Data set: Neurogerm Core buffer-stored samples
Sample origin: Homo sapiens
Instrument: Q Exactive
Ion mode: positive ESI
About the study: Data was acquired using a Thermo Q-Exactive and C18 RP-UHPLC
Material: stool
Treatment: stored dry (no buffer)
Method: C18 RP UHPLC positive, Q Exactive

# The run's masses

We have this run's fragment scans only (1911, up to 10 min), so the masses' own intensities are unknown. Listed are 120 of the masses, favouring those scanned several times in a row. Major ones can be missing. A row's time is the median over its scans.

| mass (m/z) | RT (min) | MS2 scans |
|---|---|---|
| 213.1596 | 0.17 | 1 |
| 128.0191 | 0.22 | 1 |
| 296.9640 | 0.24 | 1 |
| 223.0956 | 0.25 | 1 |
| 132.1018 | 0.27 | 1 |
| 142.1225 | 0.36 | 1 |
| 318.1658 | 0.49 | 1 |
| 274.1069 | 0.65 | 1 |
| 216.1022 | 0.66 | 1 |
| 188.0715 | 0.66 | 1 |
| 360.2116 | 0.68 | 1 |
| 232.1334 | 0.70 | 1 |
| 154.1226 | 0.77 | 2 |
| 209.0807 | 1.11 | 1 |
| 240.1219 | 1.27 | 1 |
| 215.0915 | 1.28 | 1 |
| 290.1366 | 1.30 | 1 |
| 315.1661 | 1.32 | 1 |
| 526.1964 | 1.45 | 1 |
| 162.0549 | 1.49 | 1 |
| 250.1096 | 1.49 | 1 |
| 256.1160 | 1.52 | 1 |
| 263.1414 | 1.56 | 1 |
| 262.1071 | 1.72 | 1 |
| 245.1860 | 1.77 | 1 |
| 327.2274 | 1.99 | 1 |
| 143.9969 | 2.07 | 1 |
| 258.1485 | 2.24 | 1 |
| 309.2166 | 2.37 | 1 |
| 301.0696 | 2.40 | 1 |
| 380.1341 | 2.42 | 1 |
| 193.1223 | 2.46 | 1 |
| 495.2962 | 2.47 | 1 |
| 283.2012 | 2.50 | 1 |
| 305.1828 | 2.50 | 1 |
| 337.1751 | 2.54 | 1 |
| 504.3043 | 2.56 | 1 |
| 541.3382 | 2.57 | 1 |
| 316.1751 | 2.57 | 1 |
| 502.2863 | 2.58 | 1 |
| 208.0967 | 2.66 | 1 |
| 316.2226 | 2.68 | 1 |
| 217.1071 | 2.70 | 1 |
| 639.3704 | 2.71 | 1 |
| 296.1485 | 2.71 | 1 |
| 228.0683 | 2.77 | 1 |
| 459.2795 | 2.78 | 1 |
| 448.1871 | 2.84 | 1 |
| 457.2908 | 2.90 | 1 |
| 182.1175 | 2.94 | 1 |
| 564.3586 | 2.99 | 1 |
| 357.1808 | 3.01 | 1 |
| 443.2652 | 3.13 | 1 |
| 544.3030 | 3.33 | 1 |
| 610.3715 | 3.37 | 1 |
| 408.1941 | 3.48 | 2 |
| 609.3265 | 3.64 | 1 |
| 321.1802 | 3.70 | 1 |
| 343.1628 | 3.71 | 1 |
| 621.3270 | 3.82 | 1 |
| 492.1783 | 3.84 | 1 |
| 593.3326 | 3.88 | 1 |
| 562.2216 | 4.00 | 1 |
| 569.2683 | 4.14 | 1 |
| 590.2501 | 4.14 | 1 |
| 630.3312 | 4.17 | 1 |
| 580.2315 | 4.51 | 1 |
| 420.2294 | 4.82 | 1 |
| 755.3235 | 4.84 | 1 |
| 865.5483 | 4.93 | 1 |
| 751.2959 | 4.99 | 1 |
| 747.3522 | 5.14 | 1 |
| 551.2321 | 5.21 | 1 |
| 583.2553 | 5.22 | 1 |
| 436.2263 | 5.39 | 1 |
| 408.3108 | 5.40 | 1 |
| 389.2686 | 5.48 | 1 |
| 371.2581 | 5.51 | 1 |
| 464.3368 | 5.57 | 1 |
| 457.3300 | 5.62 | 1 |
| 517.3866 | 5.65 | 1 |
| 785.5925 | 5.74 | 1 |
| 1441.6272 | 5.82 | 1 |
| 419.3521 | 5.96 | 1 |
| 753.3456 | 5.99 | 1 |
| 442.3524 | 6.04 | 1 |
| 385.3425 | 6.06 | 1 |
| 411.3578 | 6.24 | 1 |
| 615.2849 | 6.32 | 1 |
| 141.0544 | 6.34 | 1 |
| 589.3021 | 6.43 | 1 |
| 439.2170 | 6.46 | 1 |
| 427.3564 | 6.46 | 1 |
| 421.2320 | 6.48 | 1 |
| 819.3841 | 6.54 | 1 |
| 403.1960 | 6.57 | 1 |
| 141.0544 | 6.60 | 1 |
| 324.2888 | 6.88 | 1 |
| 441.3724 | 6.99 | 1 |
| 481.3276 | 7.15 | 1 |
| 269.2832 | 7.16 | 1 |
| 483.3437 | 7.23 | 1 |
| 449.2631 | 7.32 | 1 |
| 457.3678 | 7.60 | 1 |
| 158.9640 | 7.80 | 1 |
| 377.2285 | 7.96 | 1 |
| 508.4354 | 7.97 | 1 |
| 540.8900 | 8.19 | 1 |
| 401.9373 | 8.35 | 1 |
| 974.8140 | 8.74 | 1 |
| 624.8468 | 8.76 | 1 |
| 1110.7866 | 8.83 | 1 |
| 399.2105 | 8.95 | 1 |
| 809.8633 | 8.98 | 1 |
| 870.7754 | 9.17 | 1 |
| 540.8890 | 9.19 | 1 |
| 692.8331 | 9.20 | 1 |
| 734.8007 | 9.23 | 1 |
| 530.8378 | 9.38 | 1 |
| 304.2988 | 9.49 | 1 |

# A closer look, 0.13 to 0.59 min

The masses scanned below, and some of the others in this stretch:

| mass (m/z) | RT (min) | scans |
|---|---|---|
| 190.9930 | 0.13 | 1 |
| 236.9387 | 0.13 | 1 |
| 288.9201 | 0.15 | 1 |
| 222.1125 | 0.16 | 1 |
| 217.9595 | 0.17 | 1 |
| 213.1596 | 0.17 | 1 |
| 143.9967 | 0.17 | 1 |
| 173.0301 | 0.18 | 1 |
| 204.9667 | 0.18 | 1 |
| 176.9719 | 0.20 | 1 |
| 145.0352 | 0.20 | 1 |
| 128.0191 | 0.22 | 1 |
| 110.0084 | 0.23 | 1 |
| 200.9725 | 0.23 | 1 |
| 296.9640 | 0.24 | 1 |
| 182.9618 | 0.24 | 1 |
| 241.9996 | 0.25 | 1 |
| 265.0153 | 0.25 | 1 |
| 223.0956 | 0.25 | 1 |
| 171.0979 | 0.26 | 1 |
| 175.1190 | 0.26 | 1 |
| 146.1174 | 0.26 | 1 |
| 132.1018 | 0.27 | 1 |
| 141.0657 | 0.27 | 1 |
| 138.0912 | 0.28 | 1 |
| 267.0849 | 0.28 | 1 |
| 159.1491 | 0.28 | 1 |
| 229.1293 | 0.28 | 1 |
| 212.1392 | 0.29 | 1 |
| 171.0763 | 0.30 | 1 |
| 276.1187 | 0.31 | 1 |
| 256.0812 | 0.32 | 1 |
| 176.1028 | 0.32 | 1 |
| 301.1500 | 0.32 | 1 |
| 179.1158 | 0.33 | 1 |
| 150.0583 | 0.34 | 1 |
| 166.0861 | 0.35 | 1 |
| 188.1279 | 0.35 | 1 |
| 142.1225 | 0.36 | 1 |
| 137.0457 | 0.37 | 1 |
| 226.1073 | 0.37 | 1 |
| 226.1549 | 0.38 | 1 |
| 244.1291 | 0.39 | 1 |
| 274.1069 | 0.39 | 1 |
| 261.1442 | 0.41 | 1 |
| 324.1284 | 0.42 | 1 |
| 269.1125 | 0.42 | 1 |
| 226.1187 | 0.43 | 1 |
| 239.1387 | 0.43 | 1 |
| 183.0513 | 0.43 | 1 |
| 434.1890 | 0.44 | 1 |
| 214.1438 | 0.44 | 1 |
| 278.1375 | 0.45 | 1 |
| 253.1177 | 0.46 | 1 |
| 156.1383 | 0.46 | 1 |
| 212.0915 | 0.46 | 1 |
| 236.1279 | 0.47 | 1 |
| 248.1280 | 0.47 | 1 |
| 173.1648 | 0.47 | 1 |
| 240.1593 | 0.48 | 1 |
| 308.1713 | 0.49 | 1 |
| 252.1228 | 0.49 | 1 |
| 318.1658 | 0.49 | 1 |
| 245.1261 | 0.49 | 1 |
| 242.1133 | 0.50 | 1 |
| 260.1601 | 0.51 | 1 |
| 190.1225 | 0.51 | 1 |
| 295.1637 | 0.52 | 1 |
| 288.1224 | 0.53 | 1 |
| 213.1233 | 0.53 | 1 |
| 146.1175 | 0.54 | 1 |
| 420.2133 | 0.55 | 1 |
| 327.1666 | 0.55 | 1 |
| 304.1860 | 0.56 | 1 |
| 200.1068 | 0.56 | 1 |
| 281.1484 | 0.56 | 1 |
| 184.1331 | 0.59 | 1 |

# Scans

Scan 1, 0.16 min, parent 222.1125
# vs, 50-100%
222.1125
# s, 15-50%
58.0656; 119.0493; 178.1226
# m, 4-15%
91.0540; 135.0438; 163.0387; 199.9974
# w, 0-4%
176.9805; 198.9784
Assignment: Composition C12H16NO3+; not identified further. Confidence 1.00.
Candidates for C12H16NO3 [M]+, with the chance of each:
- C[N+](C)(C)CC(=O)c1ccc(C(=O)O)cc1 (in silico) 0.09
- C[N+](C)(C)C(C(=O)O)C(=O)c1ccccc1 (in silico) 0.07
- something else 0.84
Assigned peaks:
- 58.0656 C3H8N+
- 91.0540 C7H7+
- 119.0493 C8H7O+
- 135.0438 C8H7O2+ loss of C4H9NO
- 163.0387 C9H7O3+ loss of C3H9N
- 178.1226 C11H16NO+ loss of CO2
- 222.1125 C12H16NO3+ (precursor)

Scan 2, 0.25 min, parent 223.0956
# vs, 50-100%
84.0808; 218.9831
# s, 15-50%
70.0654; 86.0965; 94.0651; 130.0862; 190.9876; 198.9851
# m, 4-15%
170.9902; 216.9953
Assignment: Low-mass fragments fit 130.0862 C6H12NO2+, 94.0651 C6H8N+, 86.0965 C5H12N+, 84.0808 C5H10N+, 70.0654 C4H8N+. Formula: undetermined. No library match.

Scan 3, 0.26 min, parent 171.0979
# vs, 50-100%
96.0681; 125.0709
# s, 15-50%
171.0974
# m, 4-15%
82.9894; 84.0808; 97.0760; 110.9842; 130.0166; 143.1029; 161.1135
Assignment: Precursor loses CO to 143.1029. Formula: undetermined. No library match.

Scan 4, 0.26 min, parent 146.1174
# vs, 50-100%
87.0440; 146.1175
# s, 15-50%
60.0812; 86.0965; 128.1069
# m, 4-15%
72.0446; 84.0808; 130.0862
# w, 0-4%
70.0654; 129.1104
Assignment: Composition C7H16NO2+; not identified further. Confidence 1.00.
Assigned peaks:
- 60.0812 C3H10N+ loss of C4H6O2
- 72.0446 C3H6NO+ loss of C4H10O
- 84.0808 C5H10N+ loss of C2H6O2
- 86.0965 C5H12N+ loss of C2H4O2
- 87.0440 C4H7O2+ loss of C3H9N
- 128.1069 C7H14NO+ loss of H2O
- 130.0862 C6H12NO2+ loss of CH4
- 146.1175 C7H16NO2+ (precursor)

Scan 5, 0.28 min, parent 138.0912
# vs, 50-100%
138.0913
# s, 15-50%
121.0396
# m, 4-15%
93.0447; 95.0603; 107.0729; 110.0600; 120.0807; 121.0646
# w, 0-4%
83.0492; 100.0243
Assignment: Likely formula C8H11NO ([M+H]+, ion C8H12NO+).

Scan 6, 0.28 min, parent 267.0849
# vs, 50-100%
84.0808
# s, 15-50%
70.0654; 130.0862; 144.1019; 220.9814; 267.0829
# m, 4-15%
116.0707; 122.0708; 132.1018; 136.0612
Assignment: Low-mass fragments fit 132.1018 C6H14NO2+, 130.0862 C6H12NO2+, 122.0708 C6H8N3+, 116.0707 C5H10NO2+, 84.0808 C5H10N+, 70.0654 C4H8N+. Formula: undetermined. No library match.

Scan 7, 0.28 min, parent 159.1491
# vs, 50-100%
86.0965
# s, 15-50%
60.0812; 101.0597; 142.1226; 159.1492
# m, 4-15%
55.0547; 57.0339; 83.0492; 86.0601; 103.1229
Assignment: C8H18N2O, seen as [M+H]+. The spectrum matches C3:0 Cadaverine, CCC(=O)NCCCCCN (MSI level 2).
Assigned peaks:
- 55.0547 C4H7+
- 57.0339 C3H5O+
- 60.0812 C3H10N+ loss of C5H9NO
- 83.0492 C5H7O+
- 86.0601 C4H8NO+ loss of C4H11N
- 86.0965 C5H12N+ loss of C3H7NO
- 103.1229 C5H15N2+ loss of C3H4O
- 142.1226 C8H16NO+ loss of NH3
- 159.1492 C8H19N2O+ (precursor)

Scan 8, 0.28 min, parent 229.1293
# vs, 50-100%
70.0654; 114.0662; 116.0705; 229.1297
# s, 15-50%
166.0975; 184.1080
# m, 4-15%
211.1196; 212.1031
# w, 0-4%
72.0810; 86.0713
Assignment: Level 2: N(delta)-(5-Methyl-4-oxo-2-imidazolin-2-yl)ornithine | C9H16N4O3 | [M+H]+ | CC1N=C(NCCCC(N)C(=O)O)NC1=O The spectrum does not separate it from Cc1[nH]c(NCCCC(N)C(=O)O)nc1O. Compound class: Organic acids and derivatives > Carboxylic acids and derivatives.
Assigned peaks:
- 70.0654 C4H8N+
- 86.0713 C3H8N3+
- 114.0662 C4H8N3O+
- 116.0705 C5H10NO2+
- 166.0975 C8H12N3O+ loss of CH5NO2
- 184.1080 C8H14N3O2+ loss of CH3NO
- 211.1196 C9H15N4O2+ loss of H2O
- 212.1031 C9H14N3O3+ loss of NH3
- 229.1297 C9H17N4O3+ (precursor)

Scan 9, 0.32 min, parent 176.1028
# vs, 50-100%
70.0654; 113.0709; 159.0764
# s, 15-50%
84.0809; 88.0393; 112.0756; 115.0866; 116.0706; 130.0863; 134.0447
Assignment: Tentatively Citrulline, NC(=O)NCCCC(N)C(=O)O or a related isomer (C6H13N3O3, [M+H]+). Confidence 0.52.
Candidates for C6H13N3O3 [M+H]+, with the chance of each:
- Citrulline, NC(=O)NCCCC(N)C(=O)O 0.45
- something else 0.55
Assigned peaks:
- 70.0654 C4H8N+
- 84.0809 C5H10N+ loss of CH4N2O3
- 88.0393 C3H6NO2+ loss of C3H8N2O
- 113.0709 C5H9N2O+ loss of CH5NO2
- 115.0866 C5H11N2O+ loss of CH3NO2
- 116.0706 C5H10NO2+ loss of CH4N2O
- 159.0764 C6H11N2O3+ loss of NH3

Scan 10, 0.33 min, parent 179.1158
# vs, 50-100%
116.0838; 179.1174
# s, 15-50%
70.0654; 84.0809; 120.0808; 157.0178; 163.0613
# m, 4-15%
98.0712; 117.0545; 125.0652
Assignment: Low-mass fragments fit 84.0809 C5H10N+, 70.0654 C4H8N+. Formula: undetermined. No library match.

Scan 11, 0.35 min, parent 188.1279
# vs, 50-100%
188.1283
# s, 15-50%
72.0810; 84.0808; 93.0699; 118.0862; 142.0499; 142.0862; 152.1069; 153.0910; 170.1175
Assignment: Likely formula C9H17NO3 ([M+H]+, ion C9H18NO3+). Confidence 0.82.
Assigned peaks:
- 72.0810 C4H10N+
- 84.0808 C5H10N+
- 93.0699 C7H9+
- 118.0862 C5H12NO2+ loss of C4H6O
- 142.0862 C7H12NO2+ loss of C2H6O
- 152.1069 C9H14NO+ loss of 2 H2O
- 153.0910 C9H13O2+ loss of H2O + NH3
- 170.1175 C9H16NO2+ loss of H2O
- 188.1283 C9H18NO3+ (precursor)

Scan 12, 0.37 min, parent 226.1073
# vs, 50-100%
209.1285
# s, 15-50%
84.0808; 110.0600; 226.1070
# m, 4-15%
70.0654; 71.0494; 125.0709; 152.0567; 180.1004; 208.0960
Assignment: Likely formula C11H15NO4 ([M+H]+, ion C11H16NO4+).

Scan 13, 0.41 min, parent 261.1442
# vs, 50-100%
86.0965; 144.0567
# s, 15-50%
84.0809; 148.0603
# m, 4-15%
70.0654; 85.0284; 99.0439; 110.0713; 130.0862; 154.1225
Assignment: [M+H]+ of C11H20N2O5; probably Leu-Glu, CC(C)CC(N)C(=O)NC(CCC(=O)O)C(=O)O or a near isomer. Confidence 0.73. Likely class: Carboxylic acids and derivatives.
Candidates for C11H20N2O5 [M+H]+, with the chance of each:
- Leu-Glu, CC(C)CC(N)C(=O)NC(CCC(=O)O)C(=O)O 0.18
- Isoleucylglutamate, CCC(C)C(N)C(=O)NC(CCC(=O)O)C(=O)O 0.04
- something else 0.78
Assigned peaks:
- 70.0654 C4H8N+
- 84.0809 C5H10N+
- 85.0284 C4H5O2+
- 86.0965 C5H12N+
- 99.0439 C5H7O2+
- 130.0862 C6H12NO2+
- 144.0567 C10H8O+•
- 148.0603 C5H10NO4+
- 154.1225 C9H16NO+

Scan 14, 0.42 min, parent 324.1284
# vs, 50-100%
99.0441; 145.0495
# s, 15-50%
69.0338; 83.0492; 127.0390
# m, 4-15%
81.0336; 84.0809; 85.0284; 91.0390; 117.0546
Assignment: Likely formula C12H18O9 ([M+NH4]+, ion C12H22NO9+). Confidence 0.81.
Assigned peaks:
- 69.0338 C4H5O+
- 81.0336 C5H5O+
- 83.0492 C5H7O+
- 85.0284 C4H5O2+
- 91.0390 C3H7O3+
- 99.0441 C5H7O2+
- 117.0546 C5H9O3+
- 127.0390 C6H7O3+
- 145.0495 C6H9O4+

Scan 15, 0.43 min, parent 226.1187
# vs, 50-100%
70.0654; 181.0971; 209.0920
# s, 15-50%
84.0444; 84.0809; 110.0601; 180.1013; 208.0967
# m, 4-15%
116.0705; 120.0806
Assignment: Likely formula C10H15N3O3 ([M+H]+, ion C10H16N3O3+). Confidence 0.87. Likely class: Carboxylic acids and derivatives.
Assigned peaks:
- 70.0654 C4H8N+
- 84.0444 C4H6NO+
- 84.0809 C5H10N+
- 110.0601 C6H8NO+
- 116.0705 C5H10NO2+
- 120.0806 C8H10N+
- 181.0971 C9H13N2O2+ loss of CH3NO
- 209.0920 C10H13N2O3+ loss of NH3

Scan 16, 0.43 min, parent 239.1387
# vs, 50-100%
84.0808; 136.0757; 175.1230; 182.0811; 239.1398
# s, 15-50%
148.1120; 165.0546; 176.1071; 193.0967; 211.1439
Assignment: Ion formula probably C12H19N2O3+. Confidence 0.80. Likely class: Carboxylic acids and derivatives.
Assigned peaks:
- 84.0808 C5H10N+
- 136.0757 C8H10NO+
- 148.1120 C10H14N+ loss of C2H5NO3
- 165.0546 C9H9O3+ loss of C3H10N2
- 175.1230 C11H15N2+ loss of CH2O2 + H2O
- 176.1071 C11H14NO+ loss of CH5NO2
- 182.0811 C9H12NO3+ loss of C3H7N
- 193.0967 C10H13N2O2+ loss of C2H6O
- 211.1439 C11H19N2O2+ loss of CO
- 239.1398 C12H19N2O3+ (precursor)

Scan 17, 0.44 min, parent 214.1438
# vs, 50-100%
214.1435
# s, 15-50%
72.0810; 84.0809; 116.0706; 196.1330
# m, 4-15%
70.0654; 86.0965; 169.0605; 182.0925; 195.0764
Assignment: Likely formula C11H19NO3 ([M+H]+, ion C11H20NO3+). Confidence 0.71. Likely class: Carboxylic acids and derivatives.
Assigned peaks:
- 70.0654 C4H8N+
- 72.0810 C4H10N+
- 84.0809 C5H10N+
- 86.0965 C5H12N+
- 116.0706 C5H10NO2+ loss of C6H10O
- 196.1330 C11H18NO2+ loss of H2O
- 214.1435 C11H20NO3+ (precursor)

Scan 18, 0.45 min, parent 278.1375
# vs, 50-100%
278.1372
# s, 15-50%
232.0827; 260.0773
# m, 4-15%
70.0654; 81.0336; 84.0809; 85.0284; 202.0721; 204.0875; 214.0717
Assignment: Ion formula probably C15H20NO4+. This scan alone may not settle the call.

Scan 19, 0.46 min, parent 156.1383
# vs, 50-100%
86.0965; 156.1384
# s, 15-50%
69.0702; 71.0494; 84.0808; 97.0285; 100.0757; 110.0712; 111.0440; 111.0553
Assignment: Composition C9H18NO+; not identified further. Confidence 0.99.
Candidates, with the chance of each:
- N-pent-4-enylbutanamide, C=CCCCNC(=O)CCC as [M+H]+ 0.30
- N-(4-hydroxypentyl)butanamide, CCCC(=O)NCCCC(C)O as [M+H-H2O]+ 0.08
- something else 0.62
Assigned peaks:
- 69.0702 C5H9+ loss of C4H9NO
- 71.0494 C4H7O+ loss of C5H11N
- 84.0808 C5H10N+ loss of C4H8O
- 86.0965 C5H12N+ loss of C4H6O
- 100.0757 C5H10NO+ loss of C4H8
- 156.1384 C9H18NO+ (precursor)

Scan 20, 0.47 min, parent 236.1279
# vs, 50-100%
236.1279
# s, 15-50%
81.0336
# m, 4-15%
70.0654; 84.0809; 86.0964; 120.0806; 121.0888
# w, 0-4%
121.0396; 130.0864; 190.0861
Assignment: Composition C13H18NO3+; not identified further. Confidence 0.99.
Assigned peaks:
- 70.0654 C4H8N+
- 81.0336 C5H5O+
- 84.0809 C5H10N+
- 86.0964 C5H12N+
- 120.0806 C8H10N+
- 121.0888 C8H11N+•
- 130.0864 C6H12NO2+
- 190.0861 C11H12NO2+ loss of C2H6O
- 236.1279 C13H18NO3+ (precursor)

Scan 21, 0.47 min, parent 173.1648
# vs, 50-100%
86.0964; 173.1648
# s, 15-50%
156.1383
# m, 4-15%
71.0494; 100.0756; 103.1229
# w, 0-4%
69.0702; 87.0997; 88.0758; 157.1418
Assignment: Likely formula C9H20N2O ([M+H]+, ion C9H21N2O+). Confidence 0.99. Likely class: Carboximidic acids and derivatives.
Candidates for C9H20N2O [M+H]+, with the chance of each:
- N-(5-aminopentyl)butanamide, CCCC(=O)NCCCCCN (in silico) 0.11
- N-(5-aminopentyl)-2-methylpropanamide, CC(C)C(=O)NCCCCCN 0.05
- something else 0.84
Assigned peaks:
- 71.0494 C4H7O+
- 86.0964 C5H12N+ loss of C4H9NO
- 100.0756 C5H10NO+ loss of C4H11N
- 103.1229 C5H15N2+ loss of C4H6O
- 156.1383 C9H18NO+ loss of NH3
- 173.1648 C9H21N2O+ (precursor)

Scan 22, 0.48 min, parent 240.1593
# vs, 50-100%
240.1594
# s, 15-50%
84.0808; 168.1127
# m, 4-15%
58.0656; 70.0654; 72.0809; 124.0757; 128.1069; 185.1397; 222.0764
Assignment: Ion formula probably C13H22NO3+. Confidence 0.53.
Assigned peaks:
- 58.0656 C3H8N+
- 70.0654 C4H8N+
- 72.0809 C4H10N+
- 84.0808 C5H10N+
- 124.0757 C7H10NO+
- 128.1069 C7H14NO+
- 240.1594 C13H22NO3+ (precursor)

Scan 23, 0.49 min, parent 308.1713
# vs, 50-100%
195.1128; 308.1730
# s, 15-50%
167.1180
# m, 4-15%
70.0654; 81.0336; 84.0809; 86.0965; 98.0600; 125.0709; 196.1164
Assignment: Likely formula C14H21N5O3 ([M+H]+, ion C14H22N5O3+). Confidence 0.78.
Assigned peaks:
- 70.0654 C4H8N+
- 81.0336 C5H5O+
- 84.0809 C5H10N+
- 86.0965 C5H12N+
- 98.0600 C5H8NO+
- 125.0709 C6H9N2O+
- 167.1180 C9H15N2O+
- 195.1128 C10H15N2O2+
- 308.1730 C14H22N5O3+ (precursor)

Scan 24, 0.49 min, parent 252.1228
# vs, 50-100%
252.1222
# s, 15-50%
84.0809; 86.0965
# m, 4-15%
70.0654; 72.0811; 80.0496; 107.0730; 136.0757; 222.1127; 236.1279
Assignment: [M+H]+ of C13H17NO4; probably Tyr-C4:0, CCCC(=O)NC(Cc1ccc(O)cc1)C(=O)O or a near isomer. Confidence 0.73.
Candidates for C13H17NO4 [M+H]+, with the chance of each:
- Tyr-C4:0, CCCC(=O)NC(Cc1ccc(O)cc1)C(=O)O 0.25
- CC(C)C(=O)NC(Cc1ccc(O)cc1)C(=O)O 0.04
- something else 0.71
Assigned peaks:
- 70.0654 C4H8N+
- 72.0811 C4H10N+
- 80.0496 C5H6N+
- 84.0809 C5H10N+
- 86.0965 C5H12N+
- 107.0730 C7H9N+•
- 136.0757 C8H10NO+
- 222.1127 C12H16NO3+ loss of CH2O
- 252.1222 C13H18NO4+ (precursor)

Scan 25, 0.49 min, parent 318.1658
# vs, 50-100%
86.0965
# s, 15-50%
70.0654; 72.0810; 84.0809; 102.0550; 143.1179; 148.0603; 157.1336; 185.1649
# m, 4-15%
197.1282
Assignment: Likely formula C13H23N3O6 ([M+H]+, ion C13H24N3O6+). Confidence 0.97. Likely class: Polypeptides.
Assigned peaks:
- 70.0654 C4H8N+
- 72.0810 C4H10N+
- 84.0809 C5H10N+
- 86.0965 C5H12N+
- 102.0550 C4H8NO2+
- 143.1179 C7H15N2O+
- 148.0603 C5H10NO4+
- 157.1336 C8H17N2O+
- 185.1649 C10H21N2O+
- 197.1282 C10H17N2O2+

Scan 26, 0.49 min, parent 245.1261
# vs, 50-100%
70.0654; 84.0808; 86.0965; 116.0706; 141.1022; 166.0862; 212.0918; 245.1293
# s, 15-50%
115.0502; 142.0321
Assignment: Low-mass fragments fit 141.1022 C7H13N2O+, 116.0706 C5H10NO2+, 115.0502 C4H7N2O2+, 86.0965 C5H12N+, 84.0808 C5H10N+, 70.0654 C4H8N+. Formula: undetermined. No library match.

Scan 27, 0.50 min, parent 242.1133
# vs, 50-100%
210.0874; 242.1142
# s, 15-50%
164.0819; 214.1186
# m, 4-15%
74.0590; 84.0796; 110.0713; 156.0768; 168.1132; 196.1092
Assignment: Likely formula C10H15N3O4 ([M+H]+, ion C10H16N3O4+). Confidence 0.94.
Candidates for C10H15N3O4 [M+H]+, with the chance of each:
- COCCC(=O)NC(Cc1cnc[nH]1)C(=O)O 0.34
- 2-imino-3-methylene-5-(carboxy-threoninyl)pyrrolidine, C=C1CC(C(=O)NC(C(=O)O)C(C)O)NC1=N 0.04
- something else 0.62
Assigned peaks:
- 110.0713 C5H8N3+
- 156.0768 C6H10N3O2+ loss of C4H6O2
- 164.0819 C8H10N3O+ loss of C2H6O3
- 168.1132 C8H14N3O+ loss of C2H2O3
- 210.0874 C9H12N3O3+ loss of CH4O
- 214.1186 C9H16N3O3+ loss of CO
- 242.1142 C10H16N3O4+ (precursor)

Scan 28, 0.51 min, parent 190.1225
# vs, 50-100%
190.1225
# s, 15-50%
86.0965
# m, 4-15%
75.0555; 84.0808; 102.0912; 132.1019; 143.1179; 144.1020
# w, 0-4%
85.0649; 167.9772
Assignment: Ion formula probably C12H16NO+.

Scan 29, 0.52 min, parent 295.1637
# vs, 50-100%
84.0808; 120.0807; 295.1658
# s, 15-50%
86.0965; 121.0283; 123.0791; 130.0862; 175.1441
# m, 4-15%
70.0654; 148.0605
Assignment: Likely formula C15H22N2O4 ([M+H]+, ion C15H23N2O4+). Confidence 0.81.
Assigned peaks:
- 70.0654 C4H8N+
- 84.0808 C5H10N+
- 86.0965 C5H12N+
- 120.0807 C8H10N+
- 121.0283 C7H5O2+
- 130.0862 C6H12NO2+
- 148.0605 C5H10NO4+
- 175.1441 C8H19N2O2+
- 295.1658 C15H23N2O4+ (precursor)

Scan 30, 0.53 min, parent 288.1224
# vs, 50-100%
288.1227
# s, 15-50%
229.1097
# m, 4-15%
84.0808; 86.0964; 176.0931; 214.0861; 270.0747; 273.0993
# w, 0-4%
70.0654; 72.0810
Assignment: Ion formula probably C16H18NO4+. Confidence 0.59.
Assigned peaks:
- 70.0654 C4H8N+
- 72.0810 C4H10N+
- 84.0808 C5H10N+
- 86.0964 C5H12N+
- 214.0861 C13H12NO2+ loss of C3H6O2
- 229.1097 C14H15NO2+•
- 273.0993 C15H15NO4+•
- 288.1227 C16H18NO4+ (precursor)

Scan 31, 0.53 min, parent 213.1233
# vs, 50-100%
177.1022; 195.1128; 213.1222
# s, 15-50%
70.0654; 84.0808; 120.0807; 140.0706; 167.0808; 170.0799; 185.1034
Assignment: Likely formula C10H16N2O3 ([M+H]+, ion C10H17N2O3+). Confidence 0.82.
Candidates for C10H16N2O3 [M+H]+, with the chance of each:
- OCCc1cnc(CCO)c(CCO)n1 (in silico) 0.15
- something else 0.85
Assigned peaks:
- 70.0654 C4H8N+
- 84.0808 C5H10N+
- 120.0807 C8H10N+ loss of C2H7NO3
- 140.0706 C7H10NO2+ loss of C3H7NO
- 167.0808 C8H11N2O2+ loss of C2H6O
- 177.1022 C10H13N2O+ loss of 2 H2O
- 195.1128 C10H15N2O2+ loss of H2O
- 213.1222 C10H17N2O3+ (precursor)

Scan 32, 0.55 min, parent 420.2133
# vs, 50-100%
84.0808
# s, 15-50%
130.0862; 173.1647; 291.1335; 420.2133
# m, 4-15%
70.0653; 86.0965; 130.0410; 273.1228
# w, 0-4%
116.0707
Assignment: Ion formula probably C21H30N3O6+. This scan alone may not settle the call. Confidence 0.73.
Assigned peaks:
- 70.0653 C4H8N+
- 84.0808 C5H10N+
- 86.0965 C5H12N+
- 130.0862 C6H12NO2+
- 173.1647 C9H21N2O+
- 273.1228 C15H17N2O3+
- 291.1335 C15H19N2O4+
- 420.2133 C21H30N3O6+ (precursor)

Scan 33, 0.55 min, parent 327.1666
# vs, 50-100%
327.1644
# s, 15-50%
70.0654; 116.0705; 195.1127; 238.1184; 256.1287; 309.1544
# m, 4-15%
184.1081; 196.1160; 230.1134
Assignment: Likely formula C14H22N4O5 ([M+H]+, ion C14H23N4O5+). Confidence 0.76.
Assigned peaks:
- 70.0654 C4H8N+
- 116.0705 C5H10NO2+
- 184.1081 C8H14N3O2+
- 195.1127 C10H15N2O2+
- 230.1134 C9H16N3O4+ loss of C5H7NO
- 238.1184 C11H16N3O3+ loss of C3H7NO2
- 256.1287 C11H18N3O4+ loss of C3H5NO
- 309.1544 C14H21N4O4+ loss of H2O
- 327.1644 C14H23N4O5+ (precursor)

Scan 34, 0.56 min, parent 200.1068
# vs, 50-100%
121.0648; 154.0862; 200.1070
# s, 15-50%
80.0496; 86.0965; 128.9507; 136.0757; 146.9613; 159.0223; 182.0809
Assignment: Ion formula probably C13H14NO+.

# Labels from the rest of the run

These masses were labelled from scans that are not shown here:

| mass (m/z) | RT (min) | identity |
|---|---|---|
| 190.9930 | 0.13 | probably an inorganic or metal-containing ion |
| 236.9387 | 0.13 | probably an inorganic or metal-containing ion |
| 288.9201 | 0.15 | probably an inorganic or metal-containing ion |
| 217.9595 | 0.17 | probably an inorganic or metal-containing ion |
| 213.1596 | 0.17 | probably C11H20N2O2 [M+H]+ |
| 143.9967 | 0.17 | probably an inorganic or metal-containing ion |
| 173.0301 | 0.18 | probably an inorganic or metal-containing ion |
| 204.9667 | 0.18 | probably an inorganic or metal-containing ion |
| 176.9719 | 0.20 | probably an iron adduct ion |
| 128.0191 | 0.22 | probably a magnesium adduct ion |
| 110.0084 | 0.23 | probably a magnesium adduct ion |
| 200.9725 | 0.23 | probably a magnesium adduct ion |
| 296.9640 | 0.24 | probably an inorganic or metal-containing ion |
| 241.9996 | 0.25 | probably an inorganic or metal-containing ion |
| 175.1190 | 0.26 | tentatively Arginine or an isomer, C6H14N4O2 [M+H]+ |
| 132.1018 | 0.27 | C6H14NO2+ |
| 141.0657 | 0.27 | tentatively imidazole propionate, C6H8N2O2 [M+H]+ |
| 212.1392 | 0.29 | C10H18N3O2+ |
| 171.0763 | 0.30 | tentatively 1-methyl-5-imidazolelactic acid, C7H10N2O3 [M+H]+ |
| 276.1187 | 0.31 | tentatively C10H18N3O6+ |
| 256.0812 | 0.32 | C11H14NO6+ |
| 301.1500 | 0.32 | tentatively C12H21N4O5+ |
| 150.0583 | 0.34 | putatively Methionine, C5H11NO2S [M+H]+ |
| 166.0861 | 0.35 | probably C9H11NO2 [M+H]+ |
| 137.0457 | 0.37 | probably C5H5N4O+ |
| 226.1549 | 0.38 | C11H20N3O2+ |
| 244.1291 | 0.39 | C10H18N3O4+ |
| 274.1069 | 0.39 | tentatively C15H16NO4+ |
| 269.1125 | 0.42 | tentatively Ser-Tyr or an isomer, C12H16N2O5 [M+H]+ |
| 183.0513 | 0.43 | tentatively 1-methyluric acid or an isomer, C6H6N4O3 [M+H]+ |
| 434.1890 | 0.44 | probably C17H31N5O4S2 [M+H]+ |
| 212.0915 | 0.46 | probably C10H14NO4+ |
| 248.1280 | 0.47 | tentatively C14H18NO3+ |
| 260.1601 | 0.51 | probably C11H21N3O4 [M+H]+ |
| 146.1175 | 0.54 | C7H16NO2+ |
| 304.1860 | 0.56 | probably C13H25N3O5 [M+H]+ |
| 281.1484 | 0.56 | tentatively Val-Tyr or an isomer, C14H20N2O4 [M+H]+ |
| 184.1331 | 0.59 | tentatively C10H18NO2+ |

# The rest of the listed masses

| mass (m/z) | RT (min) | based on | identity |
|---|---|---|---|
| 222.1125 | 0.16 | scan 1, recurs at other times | C12H16NO3+ (perhaps background, or a peak's tail) |
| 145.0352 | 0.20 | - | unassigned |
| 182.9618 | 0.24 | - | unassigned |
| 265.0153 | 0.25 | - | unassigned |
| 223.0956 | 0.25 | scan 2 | unassigned |
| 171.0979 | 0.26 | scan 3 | unassigned |
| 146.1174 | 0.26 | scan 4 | C7H16NO2+ |
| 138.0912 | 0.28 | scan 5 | probably C8H11NO [M+H]+ |
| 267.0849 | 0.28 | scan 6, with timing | probably [M+K]+ of the molecule that gives 229.1293 (C9H16N4O3) |
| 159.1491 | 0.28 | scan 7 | putatively C3:0 Cadaverine, C8H18N2O [M+H]+ |
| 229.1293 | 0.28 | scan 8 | putatively N(delta)-(5-Methyl-4-oxo-2-imidazolin-2-yl)ornithine or an isomer, C9H16N4O3 [M+H]+ |
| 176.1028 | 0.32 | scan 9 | tentatively Citrulline or an isomer, C6H13N3O3 [M+H]+ |
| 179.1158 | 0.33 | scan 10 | unassigned |
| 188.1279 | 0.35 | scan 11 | probably C9H17NO3 [M+H]+ |
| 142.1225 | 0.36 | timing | probably [M+H-NH3]+ of the molecule that gives 159.1491 (putatively C3:0 Cadaverine) |
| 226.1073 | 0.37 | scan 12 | probably C11H15NO4 [M+H]+ |
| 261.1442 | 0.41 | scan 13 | likely Leu-Glu or an isomer, C11H20N2O5 [M+H]+ |
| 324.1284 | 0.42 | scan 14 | probably C12H18O9 [M+NH4]+ |
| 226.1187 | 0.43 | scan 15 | probably C10H15N3O3 [M+H]+ |
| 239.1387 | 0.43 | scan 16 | tentatively C12H19N2O3+ |
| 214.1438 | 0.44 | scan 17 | probably C11H19NO3 [M+H]+ |
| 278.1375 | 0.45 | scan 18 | tentatively C15H20NO4+ |
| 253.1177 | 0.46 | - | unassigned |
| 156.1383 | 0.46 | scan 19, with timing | probably [M+H-NH3]+ of the molecule that gives 173.1648 (C9H20N2O) |
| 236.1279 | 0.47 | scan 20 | C13H18NO3+ |
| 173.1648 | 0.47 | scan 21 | probably C9H20N2O [M+H]+ |
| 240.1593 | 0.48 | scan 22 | tentatively C13H22NO3+ |
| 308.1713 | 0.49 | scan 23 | probably C14H21N5O3 [M+H]+ |
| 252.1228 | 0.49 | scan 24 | likely Tyr-C4:0 or an isomer, C13H17NO4 [M+H]+ |
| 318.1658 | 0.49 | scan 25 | probably C13H23N3O6 [M+H]+ |
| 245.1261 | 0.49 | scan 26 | unassigned |
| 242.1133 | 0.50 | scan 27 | probably C10H15N3O4 [M+H]+ |
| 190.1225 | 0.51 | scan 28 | tentatively C12H16NO+ |
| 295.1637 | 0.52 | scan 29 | probably C15H22N2O4 [M+H]+ |
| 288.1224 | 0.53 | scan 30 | tentatively C16H18NO4+ |
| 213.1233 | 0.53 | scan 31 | probably C10H16N2O3 [M+H]+ |
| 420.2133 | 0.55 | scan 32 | tentatively C21H30N3O6+ |
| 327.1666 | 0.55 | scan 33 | probably C14H22N4O5 [M+H]+ |
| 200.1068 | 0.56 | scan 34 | tentatively C13H14NO+ |

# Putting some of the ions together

- At 0.28 min, 2 masses probably come from one molecule, putatively C3:0 Cadaverine (C8H18N2O): 159.1491 [M+H]+ and 142.1225 [M+H-NH3]+.
- At 0.28 min, 2 masses probably come from one molecule, putatively N(delta)-(5-Methyl-4-oxo-2-imidazolin-2-yl)ornithine or an isomer (C9H16N4O3): 229.1293 [M+H]+ and 267.0849 [M+K]+.
- At 0.47 min, 2 masses probably come from one molecule, C9H20N2O: 173.1648 [M+H]+ and 156.1383 [M+H-NH3]+.